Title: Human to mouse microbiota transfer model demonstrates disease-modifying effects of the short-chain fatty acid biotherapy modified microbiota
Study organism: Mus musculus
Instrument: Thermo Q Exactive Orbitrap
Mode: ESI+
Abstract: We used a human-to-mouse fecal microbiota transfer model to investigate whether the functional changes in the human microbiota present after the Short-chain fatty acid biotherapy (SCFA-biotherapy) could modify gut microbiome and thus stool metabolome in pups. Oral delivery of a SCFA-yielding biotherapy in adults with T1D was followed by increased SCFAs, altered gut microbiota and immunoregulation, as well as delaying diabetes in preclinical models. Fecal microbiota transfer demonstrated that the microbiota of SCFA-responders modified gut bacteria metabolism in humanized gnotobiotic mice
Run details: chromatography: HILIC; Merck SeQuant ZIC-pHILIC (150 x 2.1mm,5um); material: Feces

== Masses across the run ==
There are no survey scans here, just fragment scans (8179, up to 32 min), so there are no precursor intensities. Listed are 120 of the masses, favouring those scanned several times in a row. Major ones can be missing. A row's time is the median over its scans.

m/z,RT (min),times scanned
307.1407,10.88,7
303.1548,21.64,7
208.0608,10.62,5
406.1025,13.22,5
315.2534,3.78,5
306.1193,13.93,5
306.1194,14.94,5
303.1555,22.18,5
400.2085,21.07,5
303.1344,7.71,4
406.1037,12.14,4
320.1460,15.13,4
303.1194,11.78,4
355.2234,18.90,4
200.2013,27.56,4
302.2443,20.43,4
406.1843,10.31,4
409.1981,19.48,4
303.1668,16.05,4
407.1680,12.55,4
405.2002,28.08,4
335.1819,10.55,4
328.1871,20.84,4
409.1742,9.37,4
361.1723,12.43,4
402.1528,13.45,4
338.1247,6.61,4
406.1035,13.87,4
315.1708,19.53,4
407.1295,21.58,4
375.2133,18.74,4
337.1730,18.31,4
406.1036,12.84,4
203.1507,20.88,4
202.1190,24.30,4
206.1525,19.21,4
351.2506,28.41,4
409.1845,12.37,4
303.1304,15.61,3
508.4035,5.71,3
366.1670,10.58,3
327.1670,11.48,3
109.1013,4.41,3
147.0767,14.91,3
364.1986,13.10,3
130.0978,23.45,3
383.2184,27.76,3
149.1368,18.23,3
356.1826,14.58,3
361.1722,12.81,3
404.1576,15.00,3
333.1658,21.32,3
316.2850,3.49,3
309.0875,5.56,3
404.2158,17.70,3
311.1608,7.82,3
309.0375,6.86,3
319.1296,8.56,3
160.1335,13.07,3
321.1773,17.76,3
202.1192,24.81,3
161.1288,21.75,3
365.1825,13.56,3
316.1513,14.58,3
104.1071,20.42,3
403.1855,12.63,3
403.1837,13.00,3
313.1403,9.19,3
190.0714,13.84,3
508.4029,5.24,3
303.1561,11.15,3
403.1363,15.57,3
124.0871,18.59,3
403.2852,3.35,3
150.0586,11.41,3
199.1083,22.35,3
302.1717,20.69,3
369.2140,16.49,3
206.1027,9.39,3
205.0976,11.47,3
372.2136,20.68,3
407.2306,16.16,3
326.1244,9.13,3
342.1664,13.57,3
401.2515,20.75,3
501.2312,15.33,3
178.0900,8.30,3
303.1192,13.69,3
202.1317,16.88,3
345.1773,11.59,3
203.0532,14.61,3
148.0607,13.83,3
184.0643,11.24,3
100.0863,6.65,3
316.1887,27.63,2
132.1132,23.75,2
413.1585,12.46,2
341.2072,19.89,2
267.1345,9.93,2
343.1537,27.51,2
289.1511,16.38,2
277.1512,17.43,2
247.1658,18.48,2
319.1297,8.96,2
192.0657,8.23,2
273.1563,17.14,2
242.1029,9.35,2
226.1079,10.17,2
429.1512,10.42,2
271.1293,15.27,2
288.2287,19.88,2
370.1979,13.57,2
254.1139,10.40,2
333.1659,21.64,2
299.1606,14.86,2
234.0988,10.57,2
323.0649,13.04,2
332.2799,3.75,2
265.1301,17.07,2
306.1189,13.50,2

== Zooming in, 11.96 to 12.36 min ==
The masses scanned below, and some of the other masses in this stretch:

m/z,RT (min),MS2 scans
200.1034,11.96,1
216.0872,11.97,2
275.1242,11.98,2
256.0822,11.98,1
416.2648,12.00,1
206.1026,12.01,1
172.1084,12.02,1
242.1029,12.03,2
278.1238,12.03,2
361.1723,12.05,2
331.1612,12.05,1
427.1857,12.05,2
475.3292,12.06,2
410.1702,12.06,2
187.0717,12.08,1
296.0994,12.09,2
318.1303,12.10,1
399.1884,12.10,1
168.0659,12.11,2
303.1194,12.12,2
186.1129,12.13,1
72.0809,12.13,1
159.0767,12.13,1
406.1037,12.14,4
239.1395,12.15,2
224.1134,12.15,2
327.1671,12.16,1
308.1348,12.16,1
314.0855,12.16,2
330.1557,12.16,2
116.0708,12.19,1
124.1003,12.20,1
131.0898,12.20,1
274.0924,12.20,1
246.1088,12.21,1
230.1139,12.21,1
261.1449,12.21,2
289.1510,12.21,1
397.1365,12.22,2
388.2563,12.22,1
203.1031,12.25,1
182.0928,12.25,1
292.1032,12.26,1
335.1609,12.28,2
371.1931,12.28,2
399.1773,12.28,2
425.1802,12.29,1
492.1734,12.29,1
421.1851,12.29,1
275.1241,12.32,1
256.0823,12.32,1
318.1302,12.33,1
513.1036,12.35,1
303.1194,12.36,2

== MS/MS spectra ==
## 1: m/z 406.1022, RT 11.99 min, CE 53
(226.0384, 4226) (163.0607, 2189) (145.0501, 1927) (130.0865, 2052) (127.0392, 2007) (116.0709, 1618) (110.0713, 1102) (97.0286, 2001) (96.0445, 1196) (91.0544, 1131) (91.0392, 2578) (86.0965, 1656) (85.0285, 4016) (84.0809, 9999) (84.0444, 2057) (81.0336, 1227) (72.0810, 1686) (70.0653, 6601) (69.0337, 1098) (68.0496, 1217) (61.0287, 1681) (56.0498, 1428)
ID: Tentative formulas, best first: C12H24NO12S+ 0.42; C14H21N3O9P+ 0.21. Neutral losses: C6H12O6 to 226.0384. Fragments with one fitting formula: 163.0607 C6H11O5+, 145.0501 C6H9O4+, 130.0865 C6H12NO2+, 127.0392 C6H7O3+, 116.0709 C5H10NO2+, 110.0713 C5H8N3+, 97.0286 C5H5O2+, 96.0445 C5H6NO+, 91.0544 C7H7+, 91.0392 C3H7O3+, 86.0965 C5H12N+, 85.0285 C4H5O2+, 84.0809 C5H10N+, 84.0444 C4H6NO+, 81.0336 C5H5O+, 72.0810 C4H10N+, 70.0653 C4H8N+, 69.0337 C4H5O+, 68.0496 C4H6N+, 61.0287 C2H5O2+, 56.0498 C3H6N+.

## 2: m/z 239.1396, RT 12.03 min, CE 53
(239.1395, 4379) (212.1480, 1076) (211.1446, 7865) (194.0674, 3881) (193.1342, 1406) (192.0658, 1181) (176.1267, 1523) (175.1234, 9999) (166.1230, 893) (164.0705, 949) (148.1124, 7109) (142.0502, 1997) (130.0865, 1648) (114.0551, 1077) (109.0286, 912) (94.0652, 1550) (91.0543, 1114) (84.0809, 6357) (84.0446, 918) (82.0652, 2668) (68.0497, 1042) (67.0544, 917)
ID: Tentative composition C12H19N2O3+. Likely class: Carboxylic acids and derivatives.
Peak assignments:
  m/z 67.0544 C5H7+
  m/z 68.0497 C4H6N+
  m/z 82.0652 C5H8N+
  m/z 84.0446 C4H6NO+
  m/z 84.0809 C5H10N+
  m/z 91.0543 C7H7+
  m/z 94.0652 C6H8N+
  m/z 109.0286 C6H5O2+
  m/z 114.0551 C5H8NO2+
  m/z 130.0865 C6H12NO2+
  m/z 142.0502 C6H8NO3+ (C6H11N lost)
  m/z 148.1124 C10H14N+ (C2H5NO3 lost)
  m/z 164.0705 C9H10NO2+ (C3H9NO lost)
  m/z 166.1230 C10H16NO+ (C2H3NO2 lost)
  m/z 175.1234 C11H15N2+ (CH2O2 + H2O lost)
  m/z 193.1342 C11H17N2O+ (CH2O2 lost)
  m/z 211.1446 C11H19N2O2+ (CO lost)
  m/z 239.1395 C12H19N2O3+ (precursor)
Structure candidates for C12H18N2O3 [M+H]+, most likely first:
  2-amino-6-(2-formyl-5-methylpyrrol-1-yl)hexanoic acid, Cc1ccc(C=O)n1CCCCC(N)C(=O)O (in silico), p=19%
  something else, p=81%

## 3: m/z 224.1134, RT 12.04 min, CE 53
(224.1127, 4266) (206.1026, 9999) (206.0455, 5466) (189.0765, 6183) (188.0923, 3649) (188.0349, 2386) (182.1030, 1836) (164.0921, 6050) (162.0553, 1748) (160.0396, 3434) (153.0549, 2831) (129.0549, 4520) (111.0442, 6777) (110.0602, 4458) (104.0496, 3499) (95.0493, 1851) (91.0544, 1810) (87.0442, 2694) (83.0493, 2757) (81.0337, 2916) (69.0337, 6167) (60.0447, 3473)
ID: Ion C8H18NO6+, likely [M+H]+ of C8H17NO6; structure open.
Peak assignments:
  m/z 60.0447 C2H6NO+
  m/z 69.0337 C4H5O+
  m/z 81.0337 C5H5O+
  m/z 83.0493 C5H7O+
  m/z 87.0442 C4H7O2+
  m/z 91.0544 C7H7+
  m/z 95.0493 C6H7O+
  m/z 104.0496 C7H6N+
  m/z 110.0602 C6H8NO+
  m/z 111.0442 C6H7O2+
  m/z 129.0549 C6H9O3+
  m/z 153.0549 C8H9O3+
  m/z 164.0921 C6H14NO4+ (C2H4O2 lost)
  m/z 182.1030 C6H16NO5+ (C2H2O lost)
  m/z 188.0923 C8H14NO4+ (2 H2O lost)
  m/z 189.0765 C8H13O5+ (H2O + NH3 lost)
  m/z 206.1026 C8H16NO5+ (H2O lost)
  m/z 224.1127 C8H18NO6+ (precursor)

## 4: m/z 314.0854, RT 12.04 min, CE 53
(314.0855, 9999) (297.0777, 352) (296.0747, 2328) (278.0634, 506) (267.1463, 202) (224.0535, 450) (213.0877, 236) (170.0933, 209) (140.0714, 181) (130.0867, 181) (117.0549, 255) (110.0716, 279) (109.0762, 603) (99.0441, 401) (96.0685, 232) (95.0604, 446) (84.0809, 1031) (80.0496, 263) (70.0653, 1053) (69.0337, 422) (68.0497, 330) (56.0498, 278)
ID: Tentative formulas, best first: C9H20N3O5S2+ 0.08. Neutral losses: H2O to 296.0747, 2 H2O to 278.0634. Fragments with one fitting formula: 130.0867 C6H12NO2+, 117.0549 C5H9O3+, 110.0716 C5H8N3+, 109.0762 C6H9N2+, 99.0441 C5H7O2+, 95.0604 C5H7N2+, 84.0809 C5H10N+, 80.0496 C5H6N+, 70.0653 C4H8N+, 69.0337 C4H5O+, 68.0497 C4H6N+, 56.0498 C3H6N+.

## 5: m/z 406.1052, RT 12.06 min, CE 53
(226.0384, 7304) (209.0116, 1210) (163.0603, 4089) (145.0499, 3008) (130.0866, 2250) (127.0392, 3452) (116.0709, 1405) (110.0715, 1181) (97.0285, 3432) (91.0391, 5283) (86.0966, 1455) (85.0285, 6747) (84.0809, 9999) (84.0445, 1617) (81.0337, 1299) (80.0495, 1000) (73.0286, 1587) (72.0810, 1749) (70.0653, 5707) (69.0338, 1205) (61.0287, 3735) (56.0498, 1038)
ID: Level 4: C16H18F3N3O4S | [M+H]+.
Peak assignments:
  m/z 56.0498 C3H6N+
  m/z 61.0287 C2H5O2+
  m/z 69.0338 C4H5O+
  m/z 70.0653 C4H8N+
  m/z 72.0810 C4H10N+
  m/z 73.0286 C3H5O2+
  m/z 80.0495 C5H6N+
  m/z 81.0337 C5H5O+
  m/z 84.0445 C4H6NO+
  m/z 84.0809 C5H10N+
  m/z 85.0285 C4H5O2+
  m/z 86.0966 C5H12N+
  m/z 91.0391 C3H7O3+
  m/z 97.0285 C5H5O2+
  m/z 110.0715 C5H8N3+
  m/z 116.0709 C5H10NO2+
  m/z 130.0866 C6H12NO2+
  m/z 145.0499 C6H9O4+

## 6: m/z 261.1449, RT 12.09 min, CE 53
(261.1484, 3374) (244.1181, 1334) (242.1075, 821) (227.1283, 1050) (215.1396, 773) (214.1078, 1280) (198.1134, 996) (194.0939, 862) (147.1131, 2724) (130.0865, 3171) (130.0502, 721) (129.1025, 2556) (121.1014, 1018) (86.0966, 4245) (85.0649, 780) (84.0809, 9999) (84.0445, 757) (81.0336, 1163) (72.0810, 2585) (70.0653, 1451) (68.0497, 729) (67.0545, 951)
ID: Ion C11H21N2O5+, likely [M+H]+ of C11H20N2O5; structure open. Likely class: Carboxylic acids and derivatives.
Peak assignments:
  m/z 67.0545 C5H7+
  m/z 68.0497 C4H6N+
  m/z 70.0653 C4H8N+
  m/z 72.0810 C4H10N+
  m/z 81.0336 C5H5O+
  m/z 84.0445 C4H6NO+
  m/z 84.0809 C5H10N+
  m/z 85.0649 C5H9O+
  m/z 86.0966 C5H12N+
  m/z 121.1014 C9H13+
  m/z 129.1025 C6H13N2O+
  m/z 130.0502 C5H8NO3+
  m/z 130.0865 C6H12NO2+
  m/z 147.1131 C6H15N2O2+
  m/z 198.1134 C10H16NO3+ (CH5NO2 lost)
  m/z 214.1078 C10H16NO4+ (CH5NO lost)
  m/z 215.1396 C10H19N2O3+ (CH2O2 lost)
  m/z 244.1181 C11H18NO5+ (NH3 lost)

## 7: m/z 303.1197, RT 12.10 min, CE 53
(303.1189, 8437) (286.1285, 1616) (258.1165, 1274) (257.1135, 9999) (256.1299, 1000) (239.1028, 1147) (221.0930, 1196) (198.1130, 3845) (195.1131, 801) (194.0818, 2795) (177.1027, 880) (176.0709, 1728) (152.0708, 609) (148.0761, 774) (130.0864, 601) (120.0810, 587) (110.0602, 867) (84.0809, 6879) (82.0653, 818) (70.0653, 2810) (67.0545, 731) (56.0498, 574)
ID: Ion C12H19N2O7+, likely [M+H]+ of C12H18N2O7; structure open. Likely class: Carboxylic acids and derivatives.
Peak assignments:
  m/z 56.0498 C3H6N+
  m/z 67.0545 C5H7+
  m/z 70.0653 C4H8N+
  m/z 82.0653 C5H8N+
  m/z 84.0809 C5H10N+
  m/z 110.0602 C6H8NO+
  m/z 120.0810 C8H10N+
  m/z 130.0864 C6H12NO2+
  m/z 148.0761 C9H10NO+
  m/z 152.0708 C8H10NO2+
  m/z 176.0709 C10H10NO2+
  m/z 177.1027 C10H13N2O+
  m/z 194.0818 C10H12NO3+
  m/z 195.1131 C10H15N2O2+
  m/z 198.1130 C10H16NO3+
  m/z 221.0930 C11H13N2O3+
  m/z 239.1028 C11H15N2O4+ (CH2O2 + H2O lost)
  m/z 257.1135 C11H17N2O5+ (CH2O2 lost)
  m/z 303.1189 C12H19N2O7+ (precursor)

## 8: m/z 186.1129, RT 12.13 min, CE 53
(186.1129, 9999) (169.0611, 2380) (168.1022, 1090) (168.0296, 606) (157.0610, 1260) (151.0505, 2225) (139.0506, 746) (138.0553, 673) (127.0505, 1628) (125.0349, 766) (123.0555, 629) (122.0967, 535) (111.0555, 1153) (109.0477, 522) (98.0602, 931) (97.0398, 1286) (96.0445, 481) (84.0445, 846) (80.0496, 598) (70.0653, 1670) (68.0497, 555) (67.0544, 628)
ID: Tentative composition C9H16NO3+.

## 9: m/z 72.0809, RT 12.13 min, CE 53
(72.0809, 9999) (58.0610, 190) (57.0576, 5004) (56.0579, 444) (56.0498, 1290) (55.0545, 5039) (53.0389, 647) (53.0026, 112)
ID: Ion C4H10N+, likely [M+H]+ of C4H9N; structure open.
Peak assignments:
  m/z 55.0545 C4H7+ (NH3 lost)
  m/z 56.0498 C3H6N+ (CH4 lost)
  m/z 72.0809 C4H10N+ (precursor)
Structure candidates, most likely first:
  Pyrrolidine, C1CCNC1 as [M+H]+, p=42%
  1-amino-2-methylpropan-2-ol, CC(C)(O)CN as [M+H-H2O]+, p=5%
  something else, p=53%

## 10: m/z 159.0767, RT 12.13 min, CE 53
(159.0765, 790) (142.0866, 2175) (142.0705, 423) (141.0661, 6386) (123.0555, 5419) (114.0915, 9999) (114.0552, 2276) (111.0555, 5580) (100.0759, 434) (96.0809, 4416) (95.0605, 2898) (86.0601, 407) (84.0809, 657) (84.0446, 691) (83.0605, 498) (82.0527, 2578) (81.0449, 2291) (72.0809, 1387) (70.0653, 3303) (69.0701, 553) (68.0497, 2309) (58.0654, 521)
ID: Tentative composition C6H11N2O3+.
Peak assignments:
  m/z 58.0654 C3H8N+
  m/z 68.0497 C4H6N+ (C2H5NO3 lost)
  m/z 69.0701 C5H9+ (CH2N2O3 lost)
  m/z 70.0653 C4H8N+ (C2H3NO3 lost)
  m/z 72.0809 C4H10N+ (C2HNO3 lost)
  m/z 81.0449 C4H5N2+ (C2H6O3 lost)
  m/z 83.0605 C4H7N2+ (C2H4O3 lost)
  m/z 84.0446 C4H6NO+ (C2H5NO2 lost)
  m/z 84.0809 C5H10N+ (CHNO3 lost)
  m/z 86.0601 C4H8NO+ (C2H3NO2 lost)
  m/z 95.0605 C5H7N2+ (CH2O2 + H2O lost)
  m/z 100.0759 C5H10NO+ (CHNO2 lost)
  m/z 111.0555 C5H7N2O+ (CH4O2 lost)
  m/z 114.0552 C5H8NO2+ (CH3NO lost)
  m/z 123.0555 C6H7N2O+ (2 H2O lost)
  m/z 141.0661 C6H9N2O2+ (H2O lost)
  m/z 159.0765 C6H11N2O3+ (precursor)

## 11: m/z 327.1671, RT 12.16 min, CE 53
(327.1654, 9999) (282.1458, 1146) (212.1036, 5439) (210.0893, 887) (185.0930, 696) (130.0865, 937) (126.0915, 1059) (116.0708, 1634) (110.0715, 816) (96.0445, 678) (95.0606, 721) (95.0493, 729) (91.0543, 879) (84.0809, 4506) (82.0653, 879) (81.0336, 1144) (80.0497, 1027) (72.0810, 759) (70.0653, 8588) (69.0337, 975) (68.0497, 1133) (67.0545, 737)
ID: Ion C14H23N4O5+, likely [M+H]+ of C14H22N4O5; structure open.
Peak assignments:
  m/z 67.0545 C5H7+
  m/z 68.0497 C4H6N+
  m/z 69.0337 C4H5O+
  m/z 70.0653 C4H8N+
  m/z 72.0810 C4H10N+
  m/z 80.0497 C5H6N+
  m/z 81.0336 C5H5O+
  m/z 82.0653 C5H8N+
  m/z 84.0809 C5H10N+
  m/z 91.0543 C7H7+
  m/z 95.0493 C6H7O+
  m/z 95.0606 C5H7N2+
  m/z 96.0445 C5H6NO+
  m/z 110.0715 C5H8N3+
  m/z 116.0708 C5H10NO2+
  m/z 126.0915 C7H12NO+
  m/z 130.0865 C6H12NO2+
  m/z 185.0930 C8H13N2O3+
  m/z 210.0893 C11H14O4+•
  m/z 212.1036 C9H14N3O3+
  m/z 282.1458 C13H20N3O4+ (CH3NO lost)
  m/z 327.1654 C14H23N4O5+ (precursor)

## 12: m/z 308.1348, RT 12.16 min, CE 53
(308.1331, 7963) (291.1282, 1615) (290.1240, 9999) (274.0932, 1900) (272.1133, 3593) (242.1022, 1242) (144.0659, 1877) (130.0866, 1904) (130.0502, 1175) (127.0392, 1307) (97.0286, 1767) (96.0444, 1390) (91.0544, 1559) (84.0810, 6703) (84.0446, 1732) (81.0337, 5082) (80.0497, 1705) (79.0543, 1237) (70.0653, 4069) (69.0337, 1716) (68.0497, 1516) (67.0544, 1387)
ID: Ion C12H22NO8+, likely [M+H]+ of C12H21NO8; structure open.
Peak assignments:
  m/z 67.0544 C5H7+
  m/z 68.0497 C4H6N+
  m/z 69.0337 C4H5O+
  m/z 70.0653 C4H8N+
  m/z 79.0543 C6H7+
  m/z 80.0497 C5H6N+
  m/z 81.0337 C5H5O+
  m/z 84.0446 C4H6NO+
  m/z 84.0810 C5H10N+
  m/z 91.0544 C7H7+
  m/z 96.0444 C5H6NO+
  m/z 97.0286 C5H5O2+
  m/z 127.0392 C6H7O3+
  m/z 130.0502 C5H8NO3+
  m/z 130.0866 C6H12NO2+
  m/z 144.0659 C6H10NO3+
  m/z 242.1022 C11H16NO5+
  m/z 272.1133 C12H18NO6+ (2 H2O lost)
  m/z 274.0932 C11H16NO7+
  m/z 290.1240 C12H20NO7+ (H2O lost)
  m/z 308.1331 C12H22NO8+ (precursor)

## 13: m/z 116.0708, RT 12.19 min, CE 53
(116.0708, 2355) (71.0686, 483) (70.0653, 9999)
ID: [M+H]+ of C5H9NO2; probably Proline, O=C(O)C1CCCN1 or a near isomer. Likely class: Carboxylic acids and derivatives.
Peak assignments:
  m/z 70.0653 C4H8N+ (CH2O2 lost)
  m/z 116.0708 C5H10NO2+ (precursor)
Structure candidates for C5H9NO2 [M+H]+, most likely first:
  Proline, O=C(O)C1CCCN1, p=46%
  something else, p=54%

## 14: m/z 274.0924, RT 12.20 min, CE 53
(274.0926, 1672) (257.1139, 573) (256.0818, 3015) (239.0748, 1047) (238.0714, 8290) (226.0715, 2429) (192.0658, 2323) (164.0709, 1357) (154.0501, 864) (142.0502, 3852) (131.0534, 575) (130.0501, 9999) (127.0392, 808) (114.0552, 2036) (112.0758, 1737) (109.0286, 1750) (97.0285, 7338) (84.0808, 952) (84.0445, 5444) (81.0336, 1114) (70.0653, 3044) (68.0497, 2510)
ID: Composition C11H16NO7+; not identified further. Likely class: Carboxylic acids and derivatives.
Peak assignments:
  m/z 68.0497 C4H6N+
  m/z 70.0653 C4H8N+
  m/z 81.0336 C5H5O+
  m/z 84.0445 C4H6NO+
  m/z 84.0808 C5H10N+
  m/z 97.0285 C5H5O2+
  m/z 109.0286 C6H5O2+
  m/z 112.0758 C6H10NO+
  m/z 114.0552 C5H8NO2+
  m/z 127.0392 C6H7O3+
  m/z 130.0501 C5H8NO3+
  m/z 142.0502 C6H8NO3+
  m/z 154.0501 C7H8NO3+
  m/z 164.0709 C9H10NO2+
  m/z 192.0658 C10H10NO3+
  m/z 226.0715 C10H12NO5+ (CH4O2 lost)
  m/z 238.0714 C11H12NO5+ (2 H2O lost)
  m/z 256.0818 C11H14NO6+ (H2O lost)
  m/z 274.0926 C11H16NO7+ (precursor)

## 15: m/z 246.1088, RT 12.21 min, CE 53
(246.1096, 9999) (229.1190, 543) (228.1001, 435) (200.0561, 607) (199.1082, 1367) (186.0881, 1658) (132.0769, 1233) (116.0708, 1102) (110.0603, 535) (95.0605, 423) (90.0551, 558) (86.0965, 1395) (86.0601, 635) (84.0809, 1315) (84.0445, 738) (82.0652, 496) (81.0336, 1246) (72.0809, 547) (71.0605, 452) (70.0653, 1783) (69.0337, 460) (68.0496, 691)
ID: Tentative composition C9H16N3O5+.
Peak assignments:
  m/z 68.0496 C4H6N+
  m/z 69.0337 C4H5O+
  m/z 70.0653 C4H8N+
  m/z 71.0605 C3H7N2+
  m/z 72.0809 C4H10N+
  m/z 81.0336 C5H5O+
  m/z 82.0652 C5H8N+
  m/z 84.0445 C4H6NO+
  m/z 84.0809 C5H10N+
  m/z 86.0601 C4H8NO+
  m/z 86.0965 C5H12N+
  m/z 90.0551 C3H8NO2+
  m/z 95.0605 C5H7N2+
  m/z 110.0603 C6H8NO+
  m/z 116.0708 C5H10NO2+
  m/z 132.0769 C4H10N3O2+
  m/z 186.0881 C7H12N3O3+ (C2H4O2 lost)
  m/z 200.0561 C8H10NO5+ (CH6N2 lost)
  m/z 246.1096 C9H16N3O5+ (precursor)

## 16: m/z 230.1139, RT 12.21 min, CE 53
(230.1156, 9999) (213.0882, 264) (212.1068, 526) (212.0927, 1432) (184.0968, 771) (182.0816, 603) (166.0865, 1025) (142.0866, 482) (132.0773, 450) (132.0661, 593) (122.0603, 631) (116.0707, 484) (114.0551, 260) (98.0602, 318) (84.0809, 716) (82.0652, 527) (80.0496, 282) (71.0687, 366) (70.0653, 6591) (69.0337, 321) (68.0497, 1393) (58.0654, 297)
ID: Tentative formulas, best first: C9H16N3O4+ 0.96. Top candidate: [M+H]+ of C9H15N3O4. Assuming C9H16N3O4+: fragments: 213.0882 C9H13N2O4+, 142.0866 C7H12NO2+, 132.0773 C4H10N3O2+, 132.0661 C5H10NO3+, 122.0603 C7H8NO+, 116.0707 C5H10NO2+, 98.0602 C5H8NO+, 84.0809 C5H10N+, 82.0652 C5H8N+, 80.0496 C5H6N+, 70.0653 C4H8N+, 69.0337 C4H5O+, 68.0497 C4H6N+, 58.0654 C3H8N+. The spectrum may be mixed.

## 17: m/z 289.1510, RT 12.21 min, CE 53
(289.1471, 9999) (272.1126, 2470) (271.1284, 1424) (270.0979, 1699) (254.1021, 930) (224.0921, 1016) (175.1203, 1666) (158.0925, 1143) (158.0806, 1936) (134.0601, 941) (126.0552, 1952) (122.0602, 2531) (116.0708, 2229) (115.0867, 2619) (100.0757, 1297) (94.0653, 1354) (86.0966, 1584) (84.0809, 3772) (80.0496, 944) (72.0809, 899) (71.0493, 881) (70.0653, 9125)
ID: Tentative formulas, best first: C11H21N4O5+ 0.46. Fragments with one fitting formula: 158.0925 C6H12N3O2+, 126.0552 C6H8NO2+, 122.0602 C7H8NO+, 116.0708 C5H10NO2+, 115.0867 C5H11N2O+, 100.0757 C5H10NO+, 94.0653 C6H8N+, 86.0966 C5H12N+, 84.0809 C5H10N+, 80.0496 C5H6N+, 72.0809 C4H10N+, 71.0493 C4H7O+, 70.0653 C4H8N+. The spectrum may be mixed.

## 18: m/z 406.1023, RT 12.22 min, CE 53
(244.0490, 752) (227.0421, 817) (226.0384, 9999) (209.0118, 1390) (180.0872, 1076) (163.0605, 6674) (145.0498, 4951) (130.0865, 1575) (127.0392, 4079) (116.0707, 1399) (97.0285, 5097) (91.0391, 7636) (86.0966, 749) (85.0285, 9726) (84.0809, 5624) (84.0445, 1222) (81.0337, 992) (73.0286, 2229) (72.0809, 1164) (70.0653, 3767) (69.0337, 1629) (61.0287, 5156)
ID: Tentative formulas, best first: C12H24NO12S+ 0.49; C14H21N3O9P+ 0.14. Neutral losses: C6H12O6 to 226.0384. Fragments with one fitting formula: 163.0605 C6H11O5+, 145.0498 C6H9O4+, 130.0865 C6H12NO2+, 127.0392 C6H7O3+, 116.0707 C5H10NO2+, 97.0285 C5H5O2+, 91.0391 C3H7O3+, 86.0966 C5H12N+, 85.0285 C4H5O2+, 84.0809 C5H10N+, 84.0445 C4H6NO+, 81.0337 C5H5O+, 73.0286 C3H5O2+, 72.0809 C4H10N+, 70.0653 C4H8N+, 69.0337 C4H5O+, 61.0287 C2H5O2+.

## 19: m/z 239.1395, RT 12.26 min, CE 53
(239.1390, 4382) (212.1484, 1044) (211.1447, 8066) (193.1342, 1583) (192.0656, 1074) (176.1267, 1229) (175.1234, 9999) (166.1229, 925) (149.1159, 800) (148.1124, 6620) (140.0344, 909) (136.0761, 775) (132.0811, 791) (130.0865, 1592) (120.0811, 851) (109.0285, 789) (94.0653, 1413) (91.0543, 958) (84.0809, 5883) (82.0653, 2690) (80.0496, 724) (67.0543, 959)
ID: Tentative composition C12H19N2O3+. Likely class: Carboxylic acids and derivatives.
Peak assignments:
  m/z 67.0543 C5H7+
  m/z 80.0496 C5H6N+
  m/z 82.0653 C5H8N+
  m/z 84.0809 C5H10N+
  m/z 91.0543 C7H7+
  m/z 94.0653 C6H8N+
  m/z 109.0285 C6H5O2+
  m/z 120.0811 C8H10N+
  m/z 130.0865 C6H12NO2+
  m/z 132.0811 C9H10N+
  m/z 136.0761 C8H10NO+
  m/z 140.0344 C6H6NO3+ (C6H13N lost)
  m/z 148.1124 C10H14N+ (C2H5NO3 lost)
  m/z 166.1229 C10H16NO+ (C2H3NO2 lost)
  m/z 175.1234 C11H15N2+ (CH2O2 + H2O lost)
  m/z 193.1342 C11H17N2O+ (CH2O2 lost)
  m/z 211.1447 C11H19N2O2+ (CO lost)
  m/z 239.1390 C12H19N2O3+ (precursor)
Structure candidates for C12H18N2O3 [M+H]+, most likely first:
  2-amino-6-(2-formyl-5-methylpyrrol-1-yl)hexanoic acid, Cc1ccc(C=O)n1CCCCC(N)C(=O)O (in silico), p=19%
  something else, p=81%

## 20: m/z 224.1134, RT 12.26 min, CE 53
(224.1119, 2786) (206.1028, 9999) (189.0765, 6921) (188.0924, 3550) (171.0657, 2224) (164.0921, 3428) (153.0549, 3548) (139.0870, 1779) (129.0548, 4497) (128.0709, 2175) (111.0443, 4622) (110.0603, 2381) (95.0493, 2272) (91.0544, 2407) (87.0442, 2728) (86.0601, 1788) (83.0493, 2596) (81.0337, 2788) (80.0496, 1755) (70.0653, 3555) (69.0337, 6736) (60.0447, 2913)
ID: Ion C8H18NO6+, likely [M+H]+ of C8H17NO6; structure open.
Peak assignments:
  m/z 60.0447 C2H6NO+
  m/z 69.0337 C4H5O+
  m/z 70.0653 C4H8N+
  m/z 80.0496 C5H6N+
  m/z 81.0337 C5H5O+
  m/z 83.0493 C5H7O+
  m/z 86.0601 C4H8NO+
  m/z 87.0442 C4H7O2+
  m/z 91.0544 C7H7+
  m/z 95.0493 C6H7O+
  m/z 110.0603 C6H8NO+
  m/z 111.0443 C6H7O2+
  m/z 128.0709 C6H10NO2+
  m/z 129.0548 C6H9O3+
  m/z 153.0549 C8H9O3+
  m/z 164.0921 C6H14NO4+ (C2H4O2 lost)
  m/z 171.0657 C8H11O4+ (2 H2O + NH3 lost)
  m/z 188.0924 C8H14NO4+ (2 H2O lost)
  m/z 189.0765 C8H13O5+ (H2O + NH3 lost)
  m/z 206.1028 C8H16NO5+ (H2O lost)
  m/z 224.1119 C8H18NO6+ (precursor)

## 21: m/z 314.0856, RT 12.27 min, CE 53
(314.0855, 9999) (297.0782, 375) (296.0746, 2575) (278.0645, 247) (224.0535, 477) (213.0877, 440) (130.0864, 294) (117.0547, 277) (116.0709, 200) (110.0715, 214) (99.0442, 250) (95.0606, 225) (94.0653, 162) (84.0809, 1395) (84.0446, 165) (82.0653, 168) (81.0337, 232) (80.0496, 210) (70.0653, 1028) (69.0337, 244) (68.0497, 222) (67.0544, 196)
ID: Ion C11H17NNaO8+, likely [M+Na]+ of C11H17NO8; structure open. This ion alone may not settle the call.
Peak assignments:
  m/z 67.0544 C5H7+
  m/z 68.0497 C4H6N+
  m/z 69.0337 C4H5O+
  m/z 70.0653 C4H8N+
  m/z 80.0496 C5H6N+
  m/z 81.0337 C5H5O+
  m/z 82.0653 C5H8N+
  m/z 84.0446 C4H6NO+
  m/z 84.0809 C5H10N+
  m/z 94.0653 C6H8N+
  m/z 99.0442 C5H7O2+
  m/z 116.0709 C5H10NO2+
  m/z 117.0547 C5H9O3+
  m/z 130.0864 C6H12NO2+
  m/z 224.0535 C8H11NNaO5+ (C3H6O3 lost)
  m/z 296.0746 C11H15NNaO7+ (H2O lost)
  m/z 314.0855 C11H17NNaO8+ (precursor)

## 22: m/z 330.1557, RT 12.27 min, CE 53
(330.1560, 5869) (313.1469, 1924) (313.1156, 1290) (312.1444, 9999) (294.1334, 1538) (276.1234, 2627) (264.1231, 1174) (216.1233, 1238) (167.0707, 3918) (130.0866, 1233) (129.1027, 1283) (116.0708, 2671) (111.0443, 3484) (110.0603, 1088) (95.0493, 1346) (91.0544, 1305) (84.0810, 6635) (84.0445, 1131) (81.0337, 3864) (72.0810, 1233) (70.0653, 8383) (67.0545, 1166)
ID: Tentative composition C15H24NO7+. This spectrum alone may not be enough to confirm it.
Peak assignments:
  m/z 67.0545 C5H7+
  m/z 81.0337 C5H5O+
  m/z 91.0544 C7H7+
  m/z 95.0493 C6H7O+
  m/z 111.0443 C6H7O2+
  m/z 167.0707 C9H11O3+
  m/z 216.1233 C10H18NO4+
  m/z 264.1231 C14H18NO4+
  m/z 276.1234 C15H18NO4+ (3 H2O lost)
  m/z 294.1334 C15H20NO5+ (2 H2O lost)
  m/z 312.1444 C15H22NO6+ (H2O lost)
  m/z 330.1560 C15H24NO7+ (precursor)

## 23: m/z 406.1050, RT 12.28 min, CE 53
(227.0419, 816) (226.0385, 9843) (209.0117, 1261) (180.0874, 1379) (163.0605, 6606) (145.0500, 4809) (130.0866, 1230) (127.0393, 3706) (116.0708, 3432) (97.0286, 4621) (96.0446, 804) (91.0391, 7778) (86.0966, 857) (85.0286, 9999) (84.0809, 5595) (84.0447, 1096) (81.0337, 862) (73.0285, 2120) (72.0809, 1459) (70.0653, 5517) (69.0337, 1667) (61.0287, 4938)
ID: Tentative formulas, best first: C16H19F3N3O4S+ 0.82; C21H16N3O6+ 0.13. Top candidate: [M+H]+ of C16H18F3N3O4S. Assuming C16H19F3N3O4S+: fragments: 145.0500 C6H9O4+, 130.0866 C6H12NO2+, 116.0708 C5H10NO2+, 97.0286 C5H5O2+, 96.0446 C5H6NO+, 91.0391 C3H7O3+, 86.0966 C5H12N+, 85.0286 C4H5O2+, 84.0809 C5H10N+, 84.0447 C4H6NO+, 81.0337 C5H5O+, 73.0285 C3H5O2+, 72.0809 C4H10N+, 70.0653 C4H8N+, 69.0337 C4H5O+, 61.0287 C2H5O2+.

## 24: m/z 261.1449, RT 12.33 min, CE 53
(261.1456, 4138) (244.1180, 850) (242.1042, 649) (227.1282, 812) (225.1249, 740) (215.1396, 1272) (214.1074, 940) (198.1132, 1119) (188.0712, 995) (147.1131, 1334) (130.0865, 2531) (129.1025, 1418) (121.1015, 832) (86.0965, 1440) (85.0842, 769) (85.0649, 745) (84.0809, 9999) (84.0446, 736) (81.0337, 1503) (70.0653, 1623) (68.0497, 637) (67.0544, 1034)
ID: Ion C11H21N2O5+, likely [M+H]+ of C11H20N2O5; structure open. Likely class: Carboxylic acids and derivatives.
Peak assignments:
  m/z 67.0544 C5H7+
  m/z 68.0497 C4H6N+
  m/z 70.0653 C4H8N+
  m/z 81.0337 C5H5O+
  m/z 84.0446 C4H6NO+
  m/z 84.0809 C5H10N+
  m/z 85.0649 C5H9O+
  m/z 86.0965 C5H12N+
  m/z 121.1015 C9H13+
  m/z 129.1025 C6H13N2O+
  m/z 130.0865 C6H12NO2+
  m/z 147.1131 C6H15N2O2+
  m/z 198.1132 C10H16NO3+ (CH5NO2 lost)
  m/z 214.1074 C10H16NO4+ (CH5NO lost)
  m/z 215.1396 C10H19N2O3+ (CH2O2 lost)
  m/z 244.1180 C11H18NO5+ (NH3 lost)
  m/z 261.1456 C11H21N2O5+ (precursor)
Structure candidates for C11H20N2O5 [M+H]+, most likely first:
  6-amino-2-(4-carboxybutanoylamino)hexanoic acid, NCCCCC(NC(=O)CCCC(=O)O)C(=O)O, p=28%
  2-amino-6-(4-carboxybutanoylamino)hexanoic acid, NC(CCCCNC(=O)CCCC(=O)O)C(=O)O, p=3%
  something else, p=69%

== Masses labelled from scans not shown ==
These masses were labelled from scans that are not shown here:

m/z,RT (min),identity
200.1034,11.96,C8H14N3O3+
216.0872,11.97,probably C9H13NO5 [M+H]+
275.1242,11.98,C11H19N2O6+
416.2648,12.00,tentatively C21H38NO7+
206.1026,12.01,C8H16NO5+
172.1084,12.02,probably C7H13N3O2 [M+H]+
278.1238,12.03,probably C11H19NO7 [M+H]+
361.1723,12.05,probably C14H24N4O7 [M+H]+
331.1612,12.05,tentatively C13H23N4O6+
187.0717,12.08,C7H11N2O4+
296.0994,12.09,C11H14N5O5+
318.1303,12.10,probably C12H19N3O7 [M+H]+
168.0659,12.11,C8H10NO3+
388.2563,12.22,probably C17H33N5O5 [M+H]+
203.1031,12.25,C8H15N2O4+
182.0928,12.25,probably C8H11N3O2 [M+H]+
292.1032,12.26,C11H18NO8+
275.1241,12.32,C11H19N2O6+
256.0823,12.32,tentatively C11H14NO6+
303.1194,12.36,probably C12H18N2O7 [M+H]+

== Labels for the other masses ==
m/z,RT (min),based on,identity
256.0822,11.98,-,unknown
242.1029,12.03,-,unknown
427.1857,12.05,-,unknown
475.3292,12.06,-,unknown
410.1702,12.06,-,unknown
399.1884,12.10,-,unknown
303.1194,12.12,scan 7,probably C12H18N2O7 [M+H]+
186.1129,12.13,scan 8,tentatively C9H16NO3+
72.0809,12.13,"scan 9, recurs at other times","probably C4H9N [M+H]+ (perhaps background, or a peak's tail)"
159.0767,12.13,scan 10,tentatively C6H11N2O3+
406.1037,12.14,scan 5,probably C16H18F3N3O4S [M+H]+
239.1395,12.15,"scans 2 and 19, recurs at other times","tentatively C12H19N2O3+ (perhaps background, or a peak's tail)"
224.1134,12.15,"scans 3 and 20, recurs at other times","probably C8H17NO6 [M+H]+ (perhaps background, or a peak's tail)"
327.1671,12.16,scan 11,probably C14H22N4O5 [M+H]+
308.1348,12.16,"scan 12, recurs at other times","probably C12H21NO8 [M+H]+ (perhaps background, or a peak's tail)"
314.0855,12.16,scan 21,probably C11H17NO8 [M+Na]+
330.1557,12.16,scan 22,tentatively C15H24NO7+
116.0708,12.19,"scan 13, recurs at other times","likely Proline or an isomer, C5H9NO2 [M+H]+ (perhaps background, or a peak's tail)"
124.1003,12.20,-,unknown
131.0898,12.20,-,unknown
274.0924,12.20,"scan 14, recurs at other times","C11H16NO7+ (perhaps background, or a peak's tail)"
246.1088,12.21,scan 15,tentatively C9H16N3O5+
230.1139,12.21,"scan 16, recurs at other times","unknown (perhaps background, or a peak's tail)"
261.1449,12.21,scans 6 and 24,probably C11H20N2O5 [M+H]+
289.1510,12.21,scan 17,unknown
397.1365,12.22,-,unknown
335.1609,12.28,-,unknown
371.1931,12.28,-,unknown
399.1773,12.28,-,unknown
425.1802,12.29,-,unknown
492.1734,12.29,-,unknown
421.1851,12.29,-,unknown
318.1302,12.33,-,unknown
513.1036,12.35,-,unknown